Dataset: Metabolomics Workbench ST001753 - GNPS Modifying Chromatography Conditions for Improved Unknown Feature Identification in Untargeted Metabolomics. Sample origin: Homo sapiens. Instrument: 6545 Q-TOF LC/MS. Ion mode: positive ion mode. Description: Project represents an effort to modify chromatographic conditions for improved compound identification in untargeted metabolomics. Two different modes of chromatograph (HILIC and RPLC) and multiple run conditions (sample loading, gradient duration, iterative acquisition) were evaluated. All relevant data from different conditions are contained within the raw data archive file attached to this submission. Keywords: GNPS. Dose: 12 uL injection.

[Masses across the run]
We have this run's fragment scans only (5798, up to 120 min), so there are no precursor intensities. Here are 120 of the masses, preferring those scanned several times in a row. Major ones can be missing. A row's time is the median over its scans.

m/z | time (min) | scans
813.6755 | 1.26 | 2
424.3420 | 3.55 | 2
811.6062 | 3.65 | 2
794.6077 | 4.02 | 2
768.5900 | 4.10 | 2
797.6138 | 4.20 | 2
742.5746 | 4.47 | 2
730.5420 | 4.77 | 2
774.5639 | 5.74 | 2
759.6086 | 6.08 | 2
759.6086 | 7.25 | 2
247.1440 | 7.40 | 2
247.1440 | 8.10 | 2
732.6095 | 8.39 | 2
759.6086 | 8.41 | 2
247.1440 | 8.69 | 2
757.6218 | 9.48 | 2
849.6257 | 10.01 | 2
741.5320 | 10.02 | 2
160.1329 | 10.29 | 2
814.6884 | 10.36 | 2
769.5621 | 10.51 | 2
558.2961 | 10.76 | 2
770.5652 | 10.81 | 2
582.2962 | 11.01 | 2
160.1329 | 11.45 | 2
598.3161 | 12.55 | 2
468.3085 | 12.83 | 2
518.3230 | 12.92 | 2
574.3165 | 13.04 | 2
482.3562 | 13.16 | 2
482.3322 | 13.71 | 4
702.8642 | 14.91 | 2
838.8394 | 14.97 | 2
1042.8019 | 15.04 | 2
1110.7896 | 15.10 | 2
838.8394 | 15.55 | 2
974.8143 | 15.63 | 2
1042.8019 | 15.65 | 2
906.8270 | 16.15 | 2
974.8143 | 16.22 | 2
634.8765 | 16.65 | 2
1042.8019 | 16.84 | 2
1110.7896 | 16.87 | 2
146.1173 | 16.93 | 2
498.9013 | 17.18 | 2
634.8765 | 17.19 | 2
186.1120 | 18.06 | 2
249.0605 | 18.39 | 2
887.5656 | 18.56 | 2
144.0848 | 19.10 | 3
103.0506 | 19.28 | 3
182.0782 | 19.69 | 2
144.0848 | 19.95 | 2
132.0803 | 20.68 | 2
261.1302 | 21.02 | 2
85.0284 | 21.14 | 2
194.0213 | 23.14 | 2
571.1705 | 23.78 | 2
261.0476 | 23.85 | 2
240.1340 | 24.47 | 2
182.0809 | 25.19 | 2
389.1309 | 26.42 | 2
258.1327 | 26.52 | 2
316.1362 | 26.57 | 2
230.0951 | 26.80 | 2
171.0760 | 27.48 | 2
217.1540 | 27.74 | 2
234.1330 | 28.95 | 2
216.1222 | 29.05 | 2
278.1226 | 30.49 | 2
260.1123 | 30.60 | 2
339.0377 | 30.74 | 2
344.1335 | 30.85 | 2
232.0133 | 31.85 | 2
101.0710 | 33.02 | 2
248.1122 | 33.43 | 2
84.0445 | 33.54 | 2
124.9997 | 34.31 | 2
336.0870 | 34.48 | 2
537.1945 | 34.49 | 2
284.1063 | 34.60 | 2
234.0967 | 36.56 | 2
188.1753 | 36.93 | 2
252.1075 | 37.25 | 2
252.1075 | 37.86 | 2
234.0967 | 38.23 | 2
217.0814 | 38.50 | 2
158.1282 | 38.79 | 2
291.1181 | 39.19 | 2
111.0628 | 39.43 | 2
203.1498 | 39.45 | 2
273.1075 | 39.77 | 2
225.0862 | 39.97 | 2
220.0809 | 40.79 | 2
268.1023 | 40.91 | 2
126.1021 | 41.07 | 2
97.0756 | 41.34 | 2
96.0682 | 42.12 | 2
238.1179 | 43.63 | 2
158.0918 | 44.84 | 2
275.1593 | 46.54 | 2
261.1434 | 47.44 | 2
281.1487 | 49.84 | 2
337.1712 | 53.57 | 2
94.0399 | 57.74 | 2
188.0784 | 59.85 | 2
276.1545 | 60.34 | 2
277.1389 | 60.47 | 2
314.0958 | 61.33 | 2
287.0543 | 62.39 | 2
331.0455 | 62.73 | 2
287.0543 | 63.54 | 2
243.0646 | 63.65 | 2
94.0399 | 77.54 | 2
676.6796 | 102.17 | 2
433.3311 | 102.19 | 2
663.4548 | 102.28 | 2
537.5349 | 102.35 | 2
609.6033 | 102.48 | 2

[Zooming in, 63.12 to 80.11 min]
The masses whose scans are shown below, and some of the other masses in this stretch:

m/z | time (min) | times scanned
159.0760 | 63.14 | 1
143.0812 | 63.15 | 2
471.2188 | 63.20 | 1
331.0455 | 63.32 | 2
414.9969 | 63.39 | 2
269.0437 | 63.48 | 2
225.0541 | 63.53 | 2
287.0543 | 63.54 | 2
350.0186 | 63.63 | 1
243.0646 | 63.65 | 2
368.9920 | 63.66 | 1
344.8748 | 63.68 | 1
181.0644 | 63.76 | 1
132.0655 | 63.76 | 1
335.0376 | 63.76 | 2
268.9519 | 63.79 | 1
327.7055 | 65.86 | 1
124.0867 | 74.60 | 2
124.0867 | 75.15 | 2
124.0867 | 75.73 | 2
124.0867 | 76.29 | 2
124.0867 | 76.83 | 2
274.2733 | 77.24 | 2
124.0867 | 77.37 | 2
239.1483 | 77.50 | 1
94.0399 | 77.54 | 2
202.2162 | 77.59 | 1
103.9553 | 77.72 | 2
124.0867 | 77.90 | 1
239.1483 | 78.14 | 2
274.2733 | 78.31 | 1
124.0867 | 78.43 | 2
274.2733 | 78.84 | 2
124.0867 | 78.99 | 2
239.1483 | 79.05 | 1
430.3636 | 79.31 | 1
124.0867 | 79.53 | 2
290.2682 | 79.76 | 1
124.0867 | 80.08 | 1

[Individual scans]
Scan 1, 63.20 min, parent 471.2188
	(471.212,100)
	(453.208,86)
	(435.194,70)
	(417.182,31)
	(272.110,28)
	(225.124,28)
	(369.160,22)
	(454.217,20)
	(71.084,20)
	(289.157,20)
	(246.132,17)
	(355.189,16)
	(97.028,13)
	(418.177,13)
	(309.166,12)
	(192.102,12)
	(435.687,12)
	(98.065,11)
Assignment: Precursor loses H2O to 453.208, C6H10O5 to 309.166. Formula: undetermined. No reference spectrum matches.

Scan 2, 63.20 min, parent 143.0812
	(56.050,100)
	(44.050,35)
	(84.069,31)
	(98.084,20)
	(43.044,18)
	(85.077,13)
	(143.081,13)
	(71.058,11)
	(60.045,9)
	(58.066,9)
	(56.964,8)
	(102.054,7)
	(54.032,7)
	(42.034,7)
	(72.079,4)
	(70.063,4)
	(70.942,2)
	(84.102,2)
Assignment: Ion C6H11N2O2+, likely [M+H]+ of C6H10N2O2; structure open.
Chance of each structure for C6H10N2O2 [M+H]+:
- 1,5,6,7,8,8a-hexahydro-[1,3]oxazolo[3,4-a]pyrazin-3-one, O=C1OCC2CNCCN12, p=14%
- 2-(3-methyl-2H-imidazol-1-yl)acetic acid, CN1C=CN(CC(=O)O)C1, p=5%
- something else, p=81%
Peak assignments:
- 42.034: C2H4N+
- 44.050: C2H6N+ (C4H5NO2 lost)
- 56.050: C3H6N+ (C3H5NO2 lost)
- 58.066: C3H8N+ (C3H3NO2 lost)
- 60.045: C2H6NO+ (C4H5NO lost)
- 102.054: C4H8NO2+ (C2H3N lost)
- 143.081: precursor

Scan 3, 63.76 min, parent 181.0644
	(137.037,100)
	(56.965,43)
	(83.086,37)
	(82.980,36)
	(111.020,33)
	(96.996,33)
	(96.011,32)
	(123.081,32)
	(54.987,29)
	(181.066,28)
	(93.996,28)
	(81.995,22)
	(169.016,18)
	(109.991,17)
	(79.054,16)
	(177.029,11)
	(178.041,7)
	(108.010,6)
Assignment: Fragments with one fitting formula: 83.086 C6H11+. Formula: undetermined. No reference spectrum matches.

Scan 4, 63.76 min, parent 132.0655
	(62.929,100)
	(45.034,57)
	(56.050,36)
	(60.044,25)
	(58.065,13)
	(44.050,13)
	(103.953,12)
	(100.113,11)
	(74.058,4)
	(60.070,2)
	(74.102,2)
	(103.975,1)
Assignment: Ion C5H10NO3+, likely [M+H]+ of C5H9NO3; structure open.
Chance of each structure for C5H9NO3 [M+H]+:
- 3-(2-hydroxyethyl)-1,3-oxazolidin-5-one, O=C1CN(CCO)CO1, p=8%
- 3-(2-hydroxyethyl)-1,3-oxazolidin-4-one, O=C1COCN1CCO, p=5%
- something else, p=87%
Peak assignments:
- 44.050: C2H6N+ (C3H4O3 lost)
- 45.034: C2H5O+ (C3H5NO2 lost)
- 56.050: C3H6N+ (C2H4O3 lost)
- 58.065: C3H8N+ (C2H2O3 lost)
- 60.044: C2H6NO+ (C3H4O2 lost)

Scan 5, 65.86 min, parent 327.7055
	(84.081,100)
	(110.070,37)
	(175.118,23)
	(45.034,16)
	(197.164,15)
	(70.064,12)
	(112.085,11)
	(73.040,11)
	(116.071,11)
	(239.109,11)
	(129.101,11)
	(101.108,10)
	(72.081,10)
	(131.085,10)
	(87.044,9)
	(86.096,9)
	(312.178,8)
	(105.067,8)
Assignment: Fragments with one fitting formula: 116.071 C5H10NO2+, 101.108 C5H13N2+, 87.044 C4H7O2+, 86.096 C5H12N+, 84.081 C5H10N+, 73.040 C2H5N2O+, 72.081 C4H10N+, 45.034 C2H5O+. Formula: undetermined. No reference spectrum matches.

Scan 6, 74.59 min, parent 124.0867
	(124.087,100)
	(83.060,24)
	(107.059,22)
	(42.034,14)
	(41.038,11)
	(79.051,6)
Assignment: Composition C6H10N3+; not identified further.
Peak assignments:
- 41.038: C3H5+ (C3H5N3 lost)
- 42.034: C2H4N+ (C4H6N2 lost)
- 83.060: C4H7N2+ (C2H3N lost)
- 124.087: precursor

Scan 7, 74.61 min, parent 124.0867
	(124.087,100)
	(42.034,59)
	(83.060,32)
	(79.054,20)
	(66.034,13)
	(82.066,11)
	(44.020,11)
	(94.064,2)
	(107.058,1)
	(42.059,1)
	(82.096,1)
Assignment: Composition C6H10N3+; not identified further.
Peak assignments:
- 42.034: C2H4N+ (C4H6N2 lost)
- 66.034: C4H4N+ (C2H6N2 lost)
- 82.066: C5H8N+ (CH2N2 lost)
- 83.060: C4H7N2+ (C2H3N lost)
- 124.087: precursor

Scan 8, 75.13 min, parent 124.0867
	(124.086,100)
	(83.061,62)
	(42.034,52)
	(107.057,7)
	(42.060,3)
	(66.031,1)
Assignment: Composition C6H10N3+; not identified further.
Peak assignments:
- 42.034: C2H4N+ (C4H6N2 lost)
- 83.061: C4H7N2+ (C2H3N lost)
- 124.086: precursor

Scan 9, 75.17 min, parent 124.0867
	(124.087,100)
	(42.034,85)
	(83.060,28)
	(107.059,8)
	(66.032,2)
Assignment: Composition C6H10N3+; not identified further.
Peak assignments:
- 42.034: C2H4N+ (C4H6N2 lost)
- 83.060: C4H7N2+ (C2H3N lost)
- 124.087: precursor

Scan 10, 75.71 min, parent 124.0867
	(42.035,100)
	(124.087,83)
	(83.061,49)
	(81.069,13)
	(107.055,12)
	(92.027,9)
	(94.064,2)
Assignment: Composition C6H10N3+; not identified further.
Peak assignments:
- 42.035: C2H4N+ (C4H6N2 lost)
- 83.061: C4H7N2+ (C2H3N lost)
- 124.087: precursor

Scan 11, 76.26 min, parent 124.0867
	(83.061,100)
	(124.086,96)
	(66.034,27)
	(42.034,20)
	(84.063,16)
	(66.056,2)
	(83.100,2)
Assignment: Composition C6H10N3+; not identified further. Likely class: Organonitrogen compounds.
Peak assignments:
- 42.034: C2H4N+ (C4H6N2 lost)
- 66.034: C4H4N+ (C2H6N2 lost)
- 83.061: C4H7N2+ (C2H3N lost)
- 124.086: precursor

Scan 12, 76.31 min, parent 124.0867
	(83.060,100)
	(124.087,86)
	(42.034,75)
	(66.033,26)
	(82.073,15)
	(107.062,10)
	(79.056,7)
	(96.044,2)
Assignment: Composition C6H10N3+; not identified further.
Peak assignments:
- 42.034: C2H4N+ (C4H6N2 lost)
- 66.033: C4H4N+ (C2H6N2 lost)
- 83.060: C4H7N2+ (C2H3N lost)
- 124.087: precursor

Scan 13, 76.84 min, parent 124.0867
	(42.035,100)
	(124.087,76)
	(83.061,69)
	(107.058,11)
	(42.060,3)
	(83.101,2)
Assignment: Composition C6H10N3+; not identified further.
Peak assignments:
- 42.035: C2H4N+ (C4H6N2 lost)
- 83.061: C4H7N2+ (C2H3N lost)
- 124.087: precursor

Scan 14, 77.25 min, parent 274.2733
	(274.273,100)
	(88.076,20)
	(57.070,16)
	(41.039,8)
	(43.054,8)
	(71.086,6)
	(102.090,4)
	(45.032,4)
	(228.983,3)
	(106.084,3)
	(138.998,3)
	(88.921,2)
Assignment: Composition C16H36NO2+; not identified further.
Peak assignments:
- 41.039: C3H5+
- 43.054: C3H7+
- 57.070: C4H9+
- 71.086: C5H11+
- 88.076: C4H10NO+
- 274.273: precursor

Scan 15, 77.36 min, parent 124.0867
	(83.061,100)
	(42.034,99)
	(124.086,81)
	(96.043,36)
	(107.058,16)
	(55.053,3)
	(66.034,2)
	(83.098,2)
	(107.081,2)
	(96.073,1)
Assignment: Composition C6H10N3+; not identified further.
Peak assignments:
- 42.034: C2H4N+ (C4H6N2 lost)
- 83.061: C4H7N2+ (C2H3N lost)
- 124.086: precursor

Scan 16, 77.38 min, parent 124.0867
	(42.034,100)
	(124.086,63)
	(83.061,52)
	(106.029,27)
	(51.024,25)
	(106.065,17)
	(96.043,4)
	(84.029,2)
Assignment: Composition C6H10N3+; not identified further. Likely class: Organonitrogen compounds.
Peak assignments:
- 42.034: C2H4N+ (C4H6N2 lost)
- 83.061: C4H7N2+ (C2H3N lost)
- 124.086: precursor

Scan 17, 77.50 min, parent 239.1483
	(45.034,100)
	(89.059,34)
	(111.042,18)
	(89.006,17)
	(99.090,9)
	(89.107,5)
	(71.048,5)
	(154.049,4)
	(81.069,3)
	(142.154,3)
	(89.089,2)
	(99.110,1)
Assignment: [M+H]+ of C10H22O6, probably pentaethylene glycol, OCCOCCOCCOCCOCCO. Likely class: Organooxygen compounds. A better scan would help confirm this.
Chance of each structure for C10H22O6 [M+H]+:
- pentaethylene glycol, OCCOCCOCCOCCOCCO, p=75%
- something else, p=25%
Peak assignments:
- 45.034: C2H5O+
- 89.059: C4H9O2+ from *CCOCCO

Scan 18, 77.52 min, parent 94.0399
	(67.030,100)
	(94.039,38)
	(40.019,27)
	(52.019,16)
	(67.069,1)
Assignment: Ion C4H4N3+, likely [M+H]+ of C4H3N3; structure open.
Chance of each structure for C4H3N3 [M+H]+:
- 1H-imidazole-5-carbonitrile, N#Cc1cnc[nH]1, p=8%
- 2-(aminomethylidene)propanedinitrile, N#CC(C#N)=CN, p=7%
- something else, p=85%
Peak assignments:
- 52.019: C3H2N+ (CH2N2 lost)
- 67.030: C3H3N2+ (HCN lost)

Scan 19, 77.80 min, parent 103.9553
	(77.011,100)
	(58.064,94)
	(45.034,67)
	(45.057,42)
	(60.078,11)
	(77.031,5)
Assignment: Formula: undetermined. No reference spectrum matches.

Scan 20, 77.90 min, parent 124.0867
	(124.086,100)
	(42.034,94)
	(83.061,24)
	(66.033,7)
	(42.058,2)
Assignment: Ion C6H10N3+, likely [M+H]+ of C6H9N3; structure open.
Chance of each structure for C6H9N3 [M+H]+:
- 2,4,6-trimethyl-1,3,5-triazine, Cc1nc(C)nc(C)n1, p=16%
- something else, p=84%
Peak assignments:
- 42.034: C2H4N+ (C4H6N2 lost)
- 66.033: C4H4N+ (C2H6N2 lost)
- 83.061: C4H7N2+ (C2H3N lost)
- 124.086: precursor

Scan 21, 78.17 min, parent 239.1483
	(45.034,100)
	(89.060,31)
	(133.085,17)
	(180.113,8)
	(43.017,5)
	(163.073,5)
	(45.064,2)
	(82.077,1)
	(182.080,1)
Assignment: Likely pentaethylene glycol, OCCOCCOCCOCCOCCO or a close isomer (C10H22O6, [M+H]+). Likely class: Organooxygen compounds.
Chance of each structure for C10H22O6 [M+H]+:
- pentaethylene glycol, OCCOCCOCCOCCOCCO, p=33%
- something else, p=67%
Peak assignments:
- 43.017: C2H3O+
- 45.034: C2H5O+
- 89.060: C4H9O2+
- 133.085: C6H13O3+

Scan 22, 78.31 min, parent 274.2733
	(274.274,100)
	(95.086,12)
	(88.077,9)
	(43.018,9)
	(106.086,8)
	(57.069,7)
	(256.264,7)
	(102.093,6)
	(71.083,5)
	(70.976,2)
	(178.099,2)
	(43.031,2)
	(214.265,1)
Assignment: Tentatively Lauryldiethanolamine, CCCCCCCCCCCCN(CCO)CCO or a related isomer (C16H35NO2, [M+H]+). Likely class: Organonitrogen compounds.
Chance of each structure:
- Lauryldiethanolamine, CCCCCCCCCCCCN(CCO)CCO as [M+H]+, p=39%
- Palmitic acid, CCCCCCCCCCCCCCCC(=O)O as [M+NH4]+, p=5%
- something else, p=56%
Peak assignments:
- 43.018: C2H3O+
- 57.069: C4H9+
- 95.086: C7H11+
- 106.086: C4H12NO2+
- 256.264: C16H34NO+ (H2O lost)
- 274.274: precursor

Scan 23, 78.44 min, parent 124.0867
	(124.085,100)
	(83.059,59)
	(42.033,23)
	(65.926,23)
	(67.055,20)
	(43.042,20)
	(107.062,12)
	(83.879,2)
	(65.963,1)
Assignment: Composition C6H10N3+; not identified further. A better scan would help confirm this.

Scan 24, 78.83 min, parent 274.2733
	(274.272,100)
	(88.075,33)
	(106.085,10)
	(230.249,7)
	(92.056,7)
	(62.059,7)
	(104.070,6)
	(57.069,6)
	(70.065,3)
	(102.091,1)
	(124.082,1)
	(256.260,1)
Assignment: Composition C16H36NO2+; not identified further. Likely class: Organonitrogen compounds.
Peak assignments:
- 57.069: C4H9+
- 70.065: C4H8N+
- 88.075: C4H10NO+
- 102.091: C5H12NO+
- 104.070: C4H10NO2+
- 106.085: C4H12NO2+
- 230.249: C14H32NO+ (C2H4O lost)
- 274.272: precursor

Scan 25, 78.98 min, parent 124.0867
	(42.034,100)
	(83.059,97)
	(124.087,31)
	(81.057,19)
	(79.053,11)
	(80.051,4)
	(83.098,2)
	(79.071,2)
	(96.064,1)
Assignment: Composition C6H10N3+; not identified further.
Peak assignments:
- 42.034: C2H4N+ (C4H6N2 lost)
- 83.059: C4H7N2+ (C2H3N lost)
- 124.087: precursor

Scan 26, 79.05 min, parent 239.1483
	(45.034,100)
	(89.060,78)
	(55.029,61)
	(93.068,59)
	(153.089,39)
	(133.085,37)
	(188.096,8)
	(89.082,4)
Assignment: Composition C10H23O6+; not identified further. A better scan would help confirm this.

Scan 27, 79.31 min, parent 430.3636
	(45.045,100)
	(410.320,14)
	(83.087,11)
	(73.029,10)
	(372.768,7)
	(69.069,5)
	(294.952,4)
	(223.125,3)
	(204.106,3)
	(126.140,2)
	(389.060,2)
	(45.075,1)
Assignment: Fragments with one fitting formula: 73.029 C3H5O2+, 69.069 C5H9+. Tentative formulas, best first: C23H48N3O4+ 0.22. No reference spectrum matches.

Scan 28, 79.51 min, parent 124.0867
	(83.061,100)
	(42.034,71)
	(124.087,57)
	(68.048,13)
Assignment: Composition C6H10N3+; not identified further.
Peak assignments:
- 42.034: C2H4N+ (C4H6N2 lost)
- 83.061: C4H7N2+ (C2H3N lost)
- 124.087: precursor

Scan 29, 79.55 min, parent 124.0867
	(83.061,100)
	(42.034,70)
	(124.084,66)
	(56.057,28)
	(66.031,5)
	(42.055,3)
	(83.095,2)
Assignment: Tentative formulas, best first: C6H10N3+ 0.58. Assuming C6H10N3+: fragments: 83.061 C4H7N2+, 42.034 C2H4N+. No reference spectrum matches.

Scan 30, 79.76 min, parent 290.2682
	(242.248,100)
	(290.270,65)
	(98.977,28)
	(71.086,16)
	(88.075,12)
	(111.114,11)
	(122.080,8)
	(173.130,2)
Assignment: Ion C16H36NO3+, likely [M+H]+ of C16H35NO3; structure open. Likely class: Organonitrogen compounds.
Chance of each structure for C16H35NO3 [M+H]+:
- N,N-bis(2-hydroxyethyl)dodecan-1-amine oxide, CCCCCCCCCCCC[N+]([O-])(CCO)CCO, p=46%
- something else, p=54%
Peak assignments:
- 71.086: C5H11+
- 88.075: C4H10NO+
- 242.248: C15H32NO+ (CH4O2 lost)
- 290.270: precursor

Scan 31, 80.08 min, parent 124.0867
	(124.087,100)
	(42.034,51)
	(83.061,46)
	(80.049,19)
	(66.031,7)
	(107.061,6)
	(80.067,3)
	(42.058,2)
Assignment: Composition C6H10N3+; not identified further.
Peak assignments:
- 42.034: C2H4N+ (C4H6N2 lost)
- 80.049: C5H6N+ (CH4N2 lost)
- 83.061: C4H7N2+ (C2H3N lost)
- 107.061: C6H7N2+ (NH3 lost)
- 124.087: precursor

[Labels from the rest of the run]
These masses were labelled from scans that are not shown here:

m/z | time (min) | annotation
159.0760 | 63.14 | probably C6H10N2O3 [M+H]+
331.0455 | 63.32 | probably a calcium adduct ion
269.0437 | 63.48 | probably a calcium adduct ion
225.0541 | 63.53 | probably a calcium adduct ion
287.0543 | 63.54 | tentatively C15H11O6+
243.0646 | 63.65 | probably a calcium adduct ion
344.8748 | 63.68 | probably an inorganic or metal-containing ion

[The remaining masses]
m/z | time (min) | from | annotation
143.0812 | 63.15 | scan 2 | probably C6H10N2O2 [M+H]+
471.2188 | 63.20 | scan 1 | unknown
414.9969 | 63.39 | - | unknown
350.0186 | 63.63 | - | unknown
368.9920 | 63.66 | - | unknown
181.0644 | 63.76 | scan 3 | unknown
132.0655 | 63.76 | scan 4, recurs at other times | probably C5H9NO3 [M+H]+ (perhaps background, or a peak's tail)
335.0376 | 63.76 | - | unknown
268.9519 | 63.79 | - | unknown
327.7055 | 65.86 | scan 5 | unknown
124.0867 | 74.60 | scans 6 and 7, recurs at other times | C6H10N3+ (perhaps background, or a peak's tail)
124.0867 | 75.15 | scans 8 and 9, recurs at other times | C6H10N3+ (perhaps background, or a peak's tail)
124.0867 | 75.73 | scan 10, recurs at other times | C6H10N3+ (perhaps background, or a peak's tail)
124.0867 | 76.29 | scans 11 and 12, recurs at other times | C6H10N3+ (perhaps background, or a peak's tail)
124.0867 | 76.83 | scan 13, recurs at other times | C6H10N3+ (perhaps background, or a peak's tail)
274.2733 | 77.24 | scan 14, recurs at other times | C16H36NO2+ (perhaps background, or a peak's tail)
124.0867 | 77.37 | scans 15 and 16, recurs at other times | C6H10N3+ (perhaps background, or a peak's tail)
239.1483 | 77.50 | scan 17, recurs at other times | likely pentaethylene glycol, C10H22O6 [M+H]+, usually a lab contaminant (perhaps background, or a peak's tail)
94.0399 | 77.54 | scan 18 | probably C4H3N3 [M+H]+
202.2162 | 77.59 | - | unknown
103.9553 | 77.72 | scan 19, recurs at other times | unknown (perhaps background, or a peak's tail)
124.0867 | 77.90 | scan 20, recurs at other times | probably C6H9N3 [M+H]+ (perhaps background, or a peak's tail)
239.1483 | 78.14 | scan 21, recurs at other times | likely pentaethylene glycol or an isomer, C10H22O6 [M+H]+, usually a lab contaminant (perhaps background, or a peak's tail)
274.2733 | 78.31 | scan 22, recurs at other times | tentatively Lauryldiethanolamine or an isomer, C16H35NO2 [M+H]+, usually a lab contaminant (perhaps background, or a peak's tail)
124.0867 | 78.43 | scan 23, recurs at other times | probably C6H10N3+ (perhaps background, or a peak's tail)
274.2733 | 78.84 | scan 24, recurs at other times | C16H36NO2+ (perhaps background, or a peak's tail)
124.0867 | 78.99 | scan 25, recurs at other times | C6H10N3+ (perhaps background, or a peak's tail)
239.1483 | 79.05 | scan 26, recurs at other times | probably C10H23O6+ (perhaps background, or a peak's tail)
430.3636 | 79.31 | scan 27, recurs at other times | unknown (perhaps background, or a peak's tail)
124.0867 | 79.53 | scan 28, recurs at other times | C6H10N3+ (perhaps background, or a peak's tail)
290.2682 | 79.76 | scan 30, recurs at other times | probably C16H35NO3 [M+H]+ (perhaps background, or a peak's tail)
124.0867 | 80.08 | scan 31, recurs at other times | C6H10N3+ (perhaps background, or a peak's tail)